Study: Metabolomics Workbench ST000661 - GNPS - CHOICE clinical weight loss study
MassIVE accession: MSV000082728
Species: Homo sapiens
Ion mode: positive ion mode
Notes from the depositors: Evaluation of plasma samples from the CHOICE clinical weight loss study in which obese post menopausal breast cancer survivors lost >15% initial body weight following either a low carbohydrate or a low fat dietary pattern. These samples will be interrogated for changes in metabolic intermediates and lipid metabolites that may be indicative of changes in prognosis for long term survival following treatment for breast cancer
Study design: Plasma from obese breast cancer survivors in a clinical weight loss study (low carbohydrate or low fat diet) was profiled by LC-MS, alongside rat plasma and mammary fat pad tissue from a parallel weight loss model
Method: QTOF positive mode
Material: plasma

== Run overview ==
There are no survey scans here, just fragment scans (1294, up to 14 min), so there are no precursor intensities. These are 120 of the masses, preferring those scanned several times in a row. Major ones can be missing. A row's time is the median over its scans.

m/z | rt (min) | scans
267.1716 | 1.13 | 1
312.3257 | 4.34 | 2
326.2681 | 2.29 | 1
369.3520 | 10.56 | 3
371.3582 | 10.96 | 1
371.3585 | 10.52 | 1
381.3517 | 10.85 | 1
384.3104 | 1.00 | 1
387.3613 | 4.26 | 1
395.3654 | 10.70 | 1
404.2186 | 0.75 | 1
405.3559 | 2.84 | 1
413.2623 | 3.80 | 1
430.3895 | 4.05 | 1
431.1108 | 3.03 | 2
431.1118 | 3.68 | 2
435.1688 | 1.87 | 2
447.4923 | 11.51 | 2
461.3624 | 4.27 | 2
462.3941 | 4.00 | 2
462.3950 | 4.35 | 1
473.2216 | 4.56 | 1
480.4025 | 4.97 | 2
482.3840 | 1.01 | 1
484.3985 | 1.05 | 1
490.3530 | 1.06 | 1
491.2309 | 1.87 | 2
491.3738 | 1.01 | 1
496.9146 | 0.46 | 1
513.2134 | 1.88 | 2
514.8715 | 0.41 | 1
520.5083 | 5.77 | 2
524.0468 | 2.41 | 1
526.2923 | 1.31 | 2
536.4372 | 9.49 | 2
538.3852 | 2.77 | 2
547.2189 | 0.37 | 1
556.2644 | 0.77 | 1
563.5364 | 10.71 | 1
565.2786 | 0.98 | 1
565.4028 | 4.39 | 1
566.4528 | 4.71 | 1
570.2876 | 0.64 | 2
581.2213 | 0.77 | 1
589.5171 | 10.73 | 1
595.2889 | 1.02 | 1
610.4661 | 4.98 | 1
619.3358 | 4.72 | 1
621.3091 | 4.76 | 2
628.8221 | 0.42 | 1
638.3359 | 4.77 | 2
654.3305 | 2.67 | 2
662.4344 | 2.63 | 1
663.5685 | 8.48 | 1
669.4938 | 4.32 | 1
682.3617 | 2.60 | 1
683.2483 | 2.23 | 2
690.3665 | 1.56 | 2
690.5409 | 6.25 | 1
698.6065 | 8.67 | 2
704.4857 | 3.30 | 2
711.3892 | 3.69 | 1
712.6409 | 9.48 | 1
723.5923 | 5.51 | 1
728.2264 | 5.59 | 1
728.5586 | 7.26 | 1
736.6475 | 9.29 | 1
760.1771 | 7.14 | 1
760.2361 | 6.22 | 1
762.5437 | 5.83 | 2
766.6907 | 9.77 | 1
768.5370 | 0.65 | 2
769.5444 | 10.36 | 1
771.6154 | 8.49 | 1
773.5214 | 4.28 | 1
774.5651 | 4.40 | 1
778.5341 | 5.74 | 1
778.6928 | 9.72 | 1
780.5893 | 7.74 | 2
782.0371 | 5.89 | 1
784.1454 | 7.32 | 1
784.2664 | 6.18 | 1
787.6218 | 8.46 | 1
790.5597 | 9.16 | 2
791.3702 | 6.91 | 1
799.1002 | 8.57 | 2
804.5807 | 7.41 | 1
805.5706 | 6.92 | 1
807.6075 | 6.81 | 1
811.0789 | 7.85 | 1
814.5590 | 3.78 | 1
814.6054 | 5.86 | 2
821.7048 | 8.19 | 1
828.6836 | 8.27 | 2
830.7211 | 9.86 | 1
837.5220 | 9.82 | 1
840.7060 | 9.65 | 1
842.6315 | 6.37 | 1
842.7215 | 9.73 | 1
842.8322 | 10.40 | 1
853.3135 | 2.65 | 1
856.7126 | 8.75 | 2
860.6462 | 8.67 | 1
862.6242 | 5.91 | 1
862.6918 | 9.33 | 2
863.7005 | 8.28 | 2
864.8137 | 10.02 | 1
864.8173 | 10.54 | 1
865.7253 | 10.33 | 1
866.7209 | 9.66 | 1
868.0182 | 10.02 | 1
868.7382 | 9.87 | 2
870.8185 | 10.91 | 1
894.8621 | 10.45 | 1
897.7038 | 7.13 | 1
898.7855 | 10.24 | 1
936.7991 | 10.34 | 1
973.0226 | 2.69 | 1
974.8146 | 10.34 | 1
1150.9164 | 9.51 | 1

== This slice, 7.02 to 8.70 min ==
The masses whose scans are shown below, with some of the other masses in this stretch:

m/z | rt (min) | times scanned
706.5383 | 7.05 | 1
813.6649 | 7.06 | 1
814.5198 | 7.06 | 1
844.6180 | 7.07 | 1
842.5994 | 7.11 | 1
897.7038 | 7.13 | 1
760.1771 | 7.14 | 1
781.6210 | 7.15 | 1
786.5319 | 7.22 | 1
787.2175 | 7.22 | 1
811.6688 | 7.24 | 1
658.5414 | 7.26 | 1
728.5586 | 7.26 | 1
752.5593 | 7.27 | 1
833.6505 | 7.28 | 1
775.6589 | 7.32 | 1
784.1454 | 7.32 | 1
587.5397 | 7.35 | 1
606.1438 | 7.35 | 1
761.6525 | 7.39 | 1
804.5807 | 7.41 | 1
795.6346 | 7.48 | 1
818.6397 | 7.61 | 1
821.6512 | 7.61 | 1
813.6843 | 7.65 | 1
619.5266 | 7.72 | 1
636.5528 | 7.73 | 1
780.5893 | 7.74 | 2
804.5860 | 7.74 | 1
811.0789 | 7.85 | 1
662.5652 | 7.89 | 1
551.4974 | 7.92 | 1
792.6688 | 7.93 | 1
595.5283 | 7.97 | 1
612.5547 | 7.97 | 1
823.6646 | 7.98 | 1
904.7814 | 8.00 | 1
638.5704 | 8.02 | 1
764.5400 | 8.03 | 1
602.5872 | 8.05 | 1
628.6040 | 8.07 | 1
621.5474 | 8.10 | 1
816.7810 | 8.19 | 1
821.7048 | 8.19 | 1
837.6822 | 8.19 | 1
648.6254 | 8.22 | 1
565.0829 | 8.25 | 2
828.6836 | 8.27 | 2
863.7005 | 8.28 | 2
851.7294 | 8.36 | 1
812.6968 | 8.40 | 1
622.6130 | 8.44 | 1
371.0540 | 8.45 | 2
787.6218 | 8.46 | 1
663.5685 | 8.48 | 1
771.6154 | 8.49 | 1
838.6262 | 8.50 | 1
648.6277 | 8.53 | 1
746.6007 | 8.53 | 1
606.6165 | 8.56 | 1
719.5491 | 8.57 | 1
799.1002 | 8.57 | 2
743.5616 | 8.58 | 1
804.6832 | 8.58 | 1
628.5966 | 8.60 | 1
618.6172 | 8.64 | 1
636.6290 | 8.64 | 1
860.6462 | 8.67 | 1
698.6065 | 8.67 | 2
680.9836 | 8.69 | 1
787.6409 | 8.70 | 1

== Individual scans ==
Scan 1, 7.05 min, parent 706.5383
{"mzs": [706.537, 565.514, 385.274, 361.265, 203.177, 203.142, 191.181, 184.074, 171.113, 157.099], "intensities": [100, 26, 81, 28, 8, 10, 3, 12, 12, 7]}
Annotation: Tentative composition C38H77NO8P+. Confidence 0.72. Likely class: Glycerophospholipids.
Peaks:
- m/z 184.074 C5H15NO4P+
- m/z 385.274 C25H37O3+
- m/z 706.537 C38H77NO8P+ (precursor)

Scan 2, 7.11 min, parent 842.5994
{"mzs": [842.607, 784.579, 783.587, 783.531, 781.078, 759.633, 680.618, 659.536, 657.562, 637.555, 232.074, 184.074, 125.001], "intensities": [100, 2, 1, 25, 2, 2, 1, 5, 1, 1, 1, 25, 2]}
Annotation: Tentative composition C48H86NNaO7P+. Confidence 0.82. Likely class: Glycerophospholipids. This ion alone may not settle the call.
Peaks:
- m/z 783.531 C45H77NaO7P+ (C3H9N lost)
- m/z 842.607 C48H86NNaO7P+ (precursor)

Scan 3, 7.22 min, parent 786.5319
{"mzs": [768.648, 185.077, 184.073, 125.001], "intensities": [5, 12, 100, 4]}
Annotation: Tentative composition C42H77NO10P+. Confidence 0.79. Likely class: Glycerophospholipids.
Peaks:
- m/z 125.001 C2H6O4P+
- m/z 184.073 C5H15NO4P+

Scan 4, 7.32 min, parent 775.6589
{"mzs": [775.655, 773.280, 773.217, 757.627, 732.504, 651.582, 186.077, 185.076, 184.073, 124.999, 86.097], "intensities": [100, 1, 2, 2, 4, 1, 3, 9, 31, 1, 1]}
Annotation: Tentative composition C44H90N2O6P+. What was isolated is the M+2 isotope of that ion.

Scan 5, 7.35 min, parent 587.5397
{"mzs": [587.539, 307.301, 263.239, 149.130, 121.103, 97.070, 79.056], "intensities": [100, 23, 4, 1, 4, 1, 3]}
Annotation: Ranked ion formulas (unconfirmed): C39H71O3+ 0.42.

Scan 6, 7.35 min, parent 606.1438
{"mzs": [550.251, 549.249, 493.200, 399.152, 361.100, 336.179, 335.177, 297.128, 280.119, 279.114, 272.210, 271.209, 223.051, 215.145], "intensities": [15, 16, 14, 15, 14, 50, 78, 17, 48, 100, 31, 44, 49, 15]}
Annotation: Not annotated.

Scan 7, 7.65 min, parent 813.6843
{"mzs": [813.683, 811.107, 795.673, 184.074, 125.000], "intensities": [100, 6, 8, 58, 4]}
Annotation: [M+H]+ of SM 42:2;O2, C47H93N2O6P (rule-based lipid annotation). Only the total of carbons and double bonds is known.
Peaks:
- m/z 125.000 C2H6O4P+
- m/z 184.074 C5H15NO4P+
- m/z 795.673 C47H92N2O5P+ (H2O lost)
- m/z 813.683 C47H94N2O6P+ (precursor)

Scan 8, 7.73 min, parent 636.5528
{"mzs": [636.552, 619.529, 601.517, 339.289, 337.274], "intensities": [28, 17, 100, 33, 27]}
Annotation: Lipid: DG 18:1_18:2 (C39H70O5, [M+NH4]+).
Peaks:
- m/z 337.274 C21H37O3+
- m/z 339.289 C21H39O3+
- m/z 601.517 C39H69O4+ (H2O + NH3 lost)
- m/z 619.529 C39H71O5+ (NH3 lost)
- m/z 636.552 C39H74NO5+ (precursor)

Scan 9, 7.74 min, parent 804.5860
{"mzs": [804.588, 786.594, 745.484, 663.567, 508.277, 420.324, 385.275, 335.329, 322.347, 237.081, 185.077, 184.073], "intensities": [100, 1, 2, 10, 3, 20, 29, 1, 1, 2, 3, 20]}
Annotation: The ion is C47H83NO7P+. Confidence 0.95. Likely class: Glycerophospholipids.
Peaks:
- m/z 184.073 C5H15NO4P+
- m/z 385.275 C25H37O3+
- m/z 420.324 C22H47NO4P+
- m/z 804.588 C47H83NO7P+ (precursor)

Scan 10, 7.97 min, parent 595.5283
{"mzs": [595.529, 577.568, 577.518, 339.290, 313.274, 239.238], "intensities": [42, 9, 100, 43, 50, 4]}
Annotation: Tentative composition C37H71O5+.
Peaks:
- m/z 313.274 C19H37O3+
- m/z 339.290 C21H39O3+
- m/z 577.518 C37H69O4+ (H2O lost)
- m/z 595.529 C37H71O5+ (precursor)

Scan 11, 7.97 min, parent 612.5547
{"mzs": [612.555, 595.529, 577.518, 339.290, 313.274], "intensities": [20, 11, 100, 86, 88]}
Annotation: Fragments are those of a diacylglycerol. Mass fits DG 16:0_18:1, C37H70O5, as [M+NH4]+.
Peaks:
- m/z 313.274 C19H37O3+
- m/z 339.290 C21H39O3+
- m/z 577.518 C37H69O4+ (H2O + NH3 lost)
- m/z 595.529 C37H71O5+ (NH3 lost)
- m/z 612.555 C37H74NO5+ (precursor)

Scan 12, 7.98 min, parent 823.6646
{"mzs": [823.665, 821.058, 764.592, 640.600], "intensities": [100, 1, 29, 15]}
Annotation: [M+Na]+ of SM 41:1;O2, C46H93N2O6P. Confidence 0.93.
Peaks:
- m/z 640.600 C41H79NNaO2+
- m/z 764.592 C43H84NNaO6P+ (C3H9N lost)
- m/z 823.665 C46H93N2NaO6P+ (precursor)

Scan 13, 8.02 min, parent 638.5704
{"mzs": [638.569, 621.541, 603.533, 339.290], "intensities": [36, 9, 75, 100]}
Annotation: [M+NH4]+ of DG 18:1_18:1, C39H72O5 (rule-based lipid annotation).
Peaks:
- m/z 339.290 C21H39O3+
- m/z 603.533 C39H71O4+ (H2O + NH3 lost)
- m/z 638.569 C39H76NO5+ (precursor)

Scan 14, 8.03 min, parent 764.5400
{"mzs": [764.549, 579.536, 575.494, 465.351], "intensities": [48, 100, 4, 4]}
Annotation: phosphatidylserine; PS 34:0; C40H78NO10P; [M+H]+.
Peaks:
- m/z 579.536 C37H71O4+
- m/z 764.549 C40H79NO10P+ (precursor)

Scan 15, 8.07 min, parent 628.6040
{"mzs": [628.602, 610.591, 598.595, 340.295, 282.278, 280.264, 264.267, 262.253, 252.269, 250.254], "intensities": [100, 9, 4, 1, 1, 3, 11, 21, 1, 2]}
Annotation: Cer 42:3;O2, C42H79NO3, [M+H-H2O]+; ceramide by its class-specific fragments. Only the total of carbons and double bonds is known.
Peaks:
- m/z 250.254 C17H32N+
- m/z 262.253 C18H32N+
- m/z 280.264 C18H34NO+
- m/z 282.278 C18H36NO+
- m/z 598.595 C41H76NO+ (CH2O lost)
- m/z 610.591 C42H76NO+ (H2O lost)
- m/z 628.602 C42H78NO2+ (precursor)

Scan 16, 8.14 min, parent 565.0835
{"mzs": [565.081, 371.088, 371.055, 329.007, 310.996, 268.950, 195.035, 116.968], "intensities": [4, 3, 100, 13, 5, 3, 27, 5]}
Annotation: Ranked ion formulas (unconfirmed): C27H22N2O8PS+ 0.11.

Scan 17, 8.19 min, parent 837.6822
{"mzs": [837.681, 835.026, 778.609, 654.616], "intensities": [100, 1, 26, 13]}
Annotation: [M+Na]+ of SM 42:1;O2, C47H95N2O6P. Confidence 0.94.
Peaks:
- m/z 654.616 C42H81NNaO2+
- m/z 778.609 C44H86NNaO6P+ (C3H9N lost)
- m/z 837.681 C47H95N2NaO6P+ (precursor)

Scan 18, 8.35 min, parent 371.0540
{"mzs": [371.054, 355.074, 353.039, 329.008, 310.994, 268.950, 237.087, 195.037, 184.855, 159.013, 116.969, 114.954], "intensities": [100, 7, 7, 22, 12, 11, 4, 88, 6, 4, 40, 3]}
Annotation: Likely metal adduct ion. Confidence 0.78.

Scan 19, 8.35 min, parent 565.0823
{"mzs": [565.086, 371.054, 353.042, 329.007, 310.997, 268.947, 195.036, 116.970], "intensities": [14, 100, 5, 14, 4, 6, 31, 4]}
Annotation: Ranked ion formulas (unconfirmed): C16H27N2O16P2+ 0.28.

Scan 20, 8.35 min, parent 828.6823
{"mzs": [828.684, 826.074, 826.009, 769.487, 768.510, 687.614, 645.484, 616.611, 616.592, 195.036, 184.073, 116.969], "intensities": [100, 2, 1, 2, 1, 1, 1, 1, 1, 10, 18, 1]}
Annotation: Level 3: PC O-40:2 | C48H94NO7P | [M+H]+. Only the total of carbons and double bonds is known.
Peaks:
- m/z 184.073 C5H15NO4P+
- m/z 645.484 C36H70O7P+
- m/z 828.684 C48H95NO7P+ (precursor)

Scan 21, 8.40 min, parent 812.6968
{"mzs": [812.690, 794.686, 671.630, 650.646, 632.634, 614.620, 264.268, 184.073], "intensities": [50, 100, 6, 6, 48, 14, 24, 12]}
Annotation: Likely formula C48H93NO8 ([M+H]+, ion C48H94NO8+). Confidence 1.00. Likely class: Sphingolipids.
Peaks:
- m/z 264.268 C18H34N+
- m/z 632.634 C42H82NO2+
- m/z 650.646 C42H84NO3+
- m/z 794.686 C48H92NO7+ (H2O lost)
- m/z 812.690 C48H94NO8+ (precursor)

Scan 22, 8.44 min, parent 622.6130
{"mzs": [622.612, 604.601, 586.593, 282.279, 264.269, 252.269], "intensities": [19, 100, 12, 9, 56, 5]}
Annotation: Cer 18:1;O2/22:0, C40H79NO3, [M+H]+; ceramide by its class-specific fragments.
Peaks:
- m/z 252.269 C17H34N+
- m/z 264.269 C18H34N+
- m/z 282.279 C18H36NO+
- m/z 586.593 C40H76NO+ (2 H2O lost)
- m/z 604.601 C40H78NO2+ (H2O lost)
- m/z 622.612 C40H80NO3+ (precursor)

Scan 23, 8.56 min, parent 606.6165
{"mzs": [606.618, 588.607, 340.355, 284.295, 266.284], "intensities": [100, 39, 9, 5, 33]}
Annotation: The ion is C40H80NO2+. Confidence 1.00. Likely class: Sphingolipids.
Peaks:
- m/z 266.284 C18H36N+
- m/z 284.295 C18H38NO+
- m/z 588.607 C40H78NO+ (H2O lost)
- m/z 606.618 C40H80NO2+ (precursor)

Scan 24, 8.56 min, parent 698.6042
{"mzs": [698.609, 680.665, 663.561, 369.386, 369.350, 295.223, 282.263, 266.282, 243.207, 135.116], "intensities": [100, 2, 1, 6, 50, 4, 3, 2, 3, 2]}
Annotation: Tentative composition C45H80NO4+. A better scan would help confirm this. Confidence 0.64.
Peaks:
- m/z 369.350 C27H45+
- m/z 698.609 C45H80NO4+ (precursor)

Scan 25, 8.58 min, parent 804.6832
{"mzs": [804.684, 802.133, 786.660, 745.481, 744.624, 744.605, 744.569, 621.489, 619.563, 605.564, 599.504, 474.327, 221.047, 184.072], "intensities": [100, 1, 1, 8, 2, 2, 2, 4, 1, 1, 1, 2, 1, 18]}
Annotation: Level 3: PC O-38:0 | C46H94NO7P | [M+H]+.
Peaks:
- m/z 605.564 C36H78O4P+
- m/z 621.489 C34H70O7P+
- m/z 804.684 C46H95NO7P+ (precursor)

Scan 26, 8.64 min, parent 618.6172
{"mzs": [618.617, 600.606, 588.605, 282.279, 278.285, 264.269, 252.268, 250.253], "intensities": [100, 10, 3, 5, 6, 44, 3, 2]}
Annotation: The ion is C41H80NO2+. Confidence 0.99. Likely class: Sphingolipids.
Peaks:
- m/z 250.253 C17H32N+
- m/z 252.268 C17H34N+
- m/z 264.269 C18H34N+
- m/z 278.285 C19H36N+
- m/z 282.279 C18H36NO+
- m/z 618.617 C41H80NO2+ (precursor)

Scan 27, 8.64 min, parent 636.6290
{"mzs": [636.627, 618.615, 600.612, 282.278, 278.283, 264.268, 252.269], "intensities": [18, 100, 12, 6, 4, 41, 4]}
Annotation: The fragments point to ceramide: Cer 18:1;O2/23:0, C41H81NO3, [M+H]+.
Peaks:
- m/z 252.269 C17H34N+
- m/z 264.268 C18H34N+
- m/z 636.627 C41H82NO3+ (precursor)

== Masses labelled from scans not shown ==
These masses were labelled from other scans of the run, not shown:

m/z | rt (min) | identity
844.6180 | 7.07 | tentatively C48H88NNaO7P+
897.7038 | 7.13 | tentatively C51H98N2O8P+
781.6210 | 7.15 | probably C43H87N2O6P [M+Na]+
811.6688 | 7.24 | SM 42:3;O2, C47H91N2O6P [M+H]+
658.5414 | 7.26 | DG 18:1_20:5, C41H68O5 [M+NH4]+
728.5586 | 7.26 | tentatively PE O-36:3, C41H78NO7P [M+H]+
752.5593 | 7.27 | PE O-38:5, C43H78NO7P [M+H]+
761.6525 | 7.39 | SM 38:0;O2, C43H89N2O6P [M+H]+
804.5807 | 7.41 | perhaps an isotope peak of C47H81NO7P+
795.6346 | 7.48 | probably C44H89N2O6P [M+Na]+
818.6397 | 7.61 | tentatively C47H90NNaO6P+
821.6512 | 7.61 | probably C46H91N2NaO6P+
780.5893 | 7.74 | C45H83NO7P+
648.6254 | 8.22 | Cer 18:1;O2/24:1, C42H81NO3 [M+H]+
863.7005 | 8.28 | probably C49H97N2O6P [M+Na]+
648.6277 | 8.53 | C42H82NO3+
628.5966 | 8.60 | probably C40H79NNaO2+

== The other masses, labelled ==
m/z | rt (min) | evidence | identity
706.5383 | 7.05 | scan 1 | tentatively C38H77NO8P+
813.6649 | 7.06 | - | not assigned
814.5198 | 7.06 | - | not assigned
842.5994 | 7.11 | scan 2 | tentatively C48H86NNaO7P+
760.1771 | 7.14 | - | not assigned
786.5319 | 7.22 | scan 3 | tentatively C42H77NO10P+
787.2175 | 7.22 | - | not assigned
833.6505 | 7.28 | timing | probably [M+Na]+ of the molecule that gives 811.6688 (SM 42:3;O2)
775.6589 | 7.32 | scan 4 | perhaps an isotope peak of C44H90N2O6P+
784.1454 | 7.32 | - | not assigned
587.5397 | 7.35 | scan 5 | not assigned
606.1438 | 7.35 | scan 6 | not assigned
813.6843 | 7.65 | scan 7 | SM 42:2;O2, C47H93N2O6P [M+H]+
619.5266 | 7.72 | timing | probably [M+H]+ of the molecule that gives 636.5528 (DG 18:1_18:2)
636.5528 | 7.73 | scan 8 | DG 18:1_18:2, C39H70O5 [M+NH4]+
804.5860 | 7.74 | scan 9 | C47H83NO7P+
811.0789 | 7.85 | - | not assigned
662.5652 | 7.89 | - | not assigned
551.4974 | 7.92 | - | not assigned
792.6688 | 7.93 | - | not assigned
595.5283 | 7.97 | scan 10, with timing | probably [M+H]+ of the molecule that gives 612.5547 (DG 16:0_18:1)
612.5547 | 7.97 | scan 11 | DG 16:0_18:1, C37H70O5 [M+NH4]+
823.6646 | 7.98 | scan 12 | SM 41:1;O2, C46H93N2O6P [M+Na]+
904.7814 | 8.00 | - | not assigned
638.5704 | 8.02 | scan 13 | DG 18:1_18:1, C39H72O5 [M+NH4]+
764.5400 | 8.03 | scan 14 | PS 34:0, C40H78NO10P [M+H]+
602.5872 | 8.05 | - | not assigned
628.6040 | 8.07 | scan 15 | Cer 42:3;O2, C42H79NO3 [M+H-H2O]+
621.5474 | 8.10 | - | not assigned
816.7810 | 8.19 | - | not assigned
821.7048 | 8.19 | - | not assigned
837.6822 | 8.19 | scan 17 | SM 42:1;O2, C47H95N2O6P [M+Na]+
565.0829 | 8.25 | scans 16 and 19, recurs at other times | not assigned (perhaps background, or a peak's tail)
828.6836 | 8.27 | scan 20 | PC O-40:2, C48H94NO7P [M+H]+
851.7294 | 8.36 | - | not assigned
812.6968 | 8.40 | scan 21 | probably C48H93NO8 [M+H]+
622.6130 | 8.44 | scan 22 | Cer 18:1;O2/22:0, C40H79NO3 [M+H]+
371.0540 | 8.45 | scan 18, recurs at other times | probably a metal adduct ion (perhaps background, or a peak's tail)
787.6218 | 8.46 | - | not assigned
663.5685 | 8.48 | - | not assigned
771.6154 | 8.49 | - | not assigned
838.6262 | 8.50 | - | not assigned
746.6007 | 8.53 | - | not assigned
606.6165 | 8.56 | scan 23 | C40H80NO2+
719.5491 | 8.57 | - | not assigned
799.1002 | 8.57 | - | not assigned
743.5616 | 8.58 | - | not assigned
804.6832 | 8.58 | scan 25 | PC O-38:0, C46H94NO7P [M+H]+
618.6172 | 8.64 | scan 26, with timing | probably [M+H-H2O]+ of the molecule that gives 636.6290 (Cer 18:1;O2/23:0)
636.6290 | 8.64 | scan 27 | Cer 18:1;O2/23:0, C41H81NO3 [M+H]+
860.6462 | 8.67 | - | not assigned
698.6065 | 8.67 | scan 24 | tentatively C45H80NO4+
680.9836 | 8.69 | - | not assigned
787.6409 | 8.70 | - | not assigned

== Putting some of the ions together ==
- At 7.24 min, 2 masses probably come from one molecule, SM 42:3;O2 (C47H91N2O6P): 811.6688 [M+H]+ and 833.6505 [M+Na]+.
- At 7.73 min, 2 masses probably come from one molecule, DG 18:1_18:2 (C39H70O5): 636.5528 [M+NH4]+ and 619.5266 [M+H]+.
- At 7.97 min, 2 masses probably come from one molecule, DG 16:0_18:1 (C37H70O5): 612.5547 [M+NH4]+ and 595.5283 [M+H]+.
- At 8.64 min, 2 masses probably come from one molecule, Cer 18:1;O2/23:0 (C41H81NO3): 636.6290 [M+H]+ and 618.6172 [M+H-H2O]+.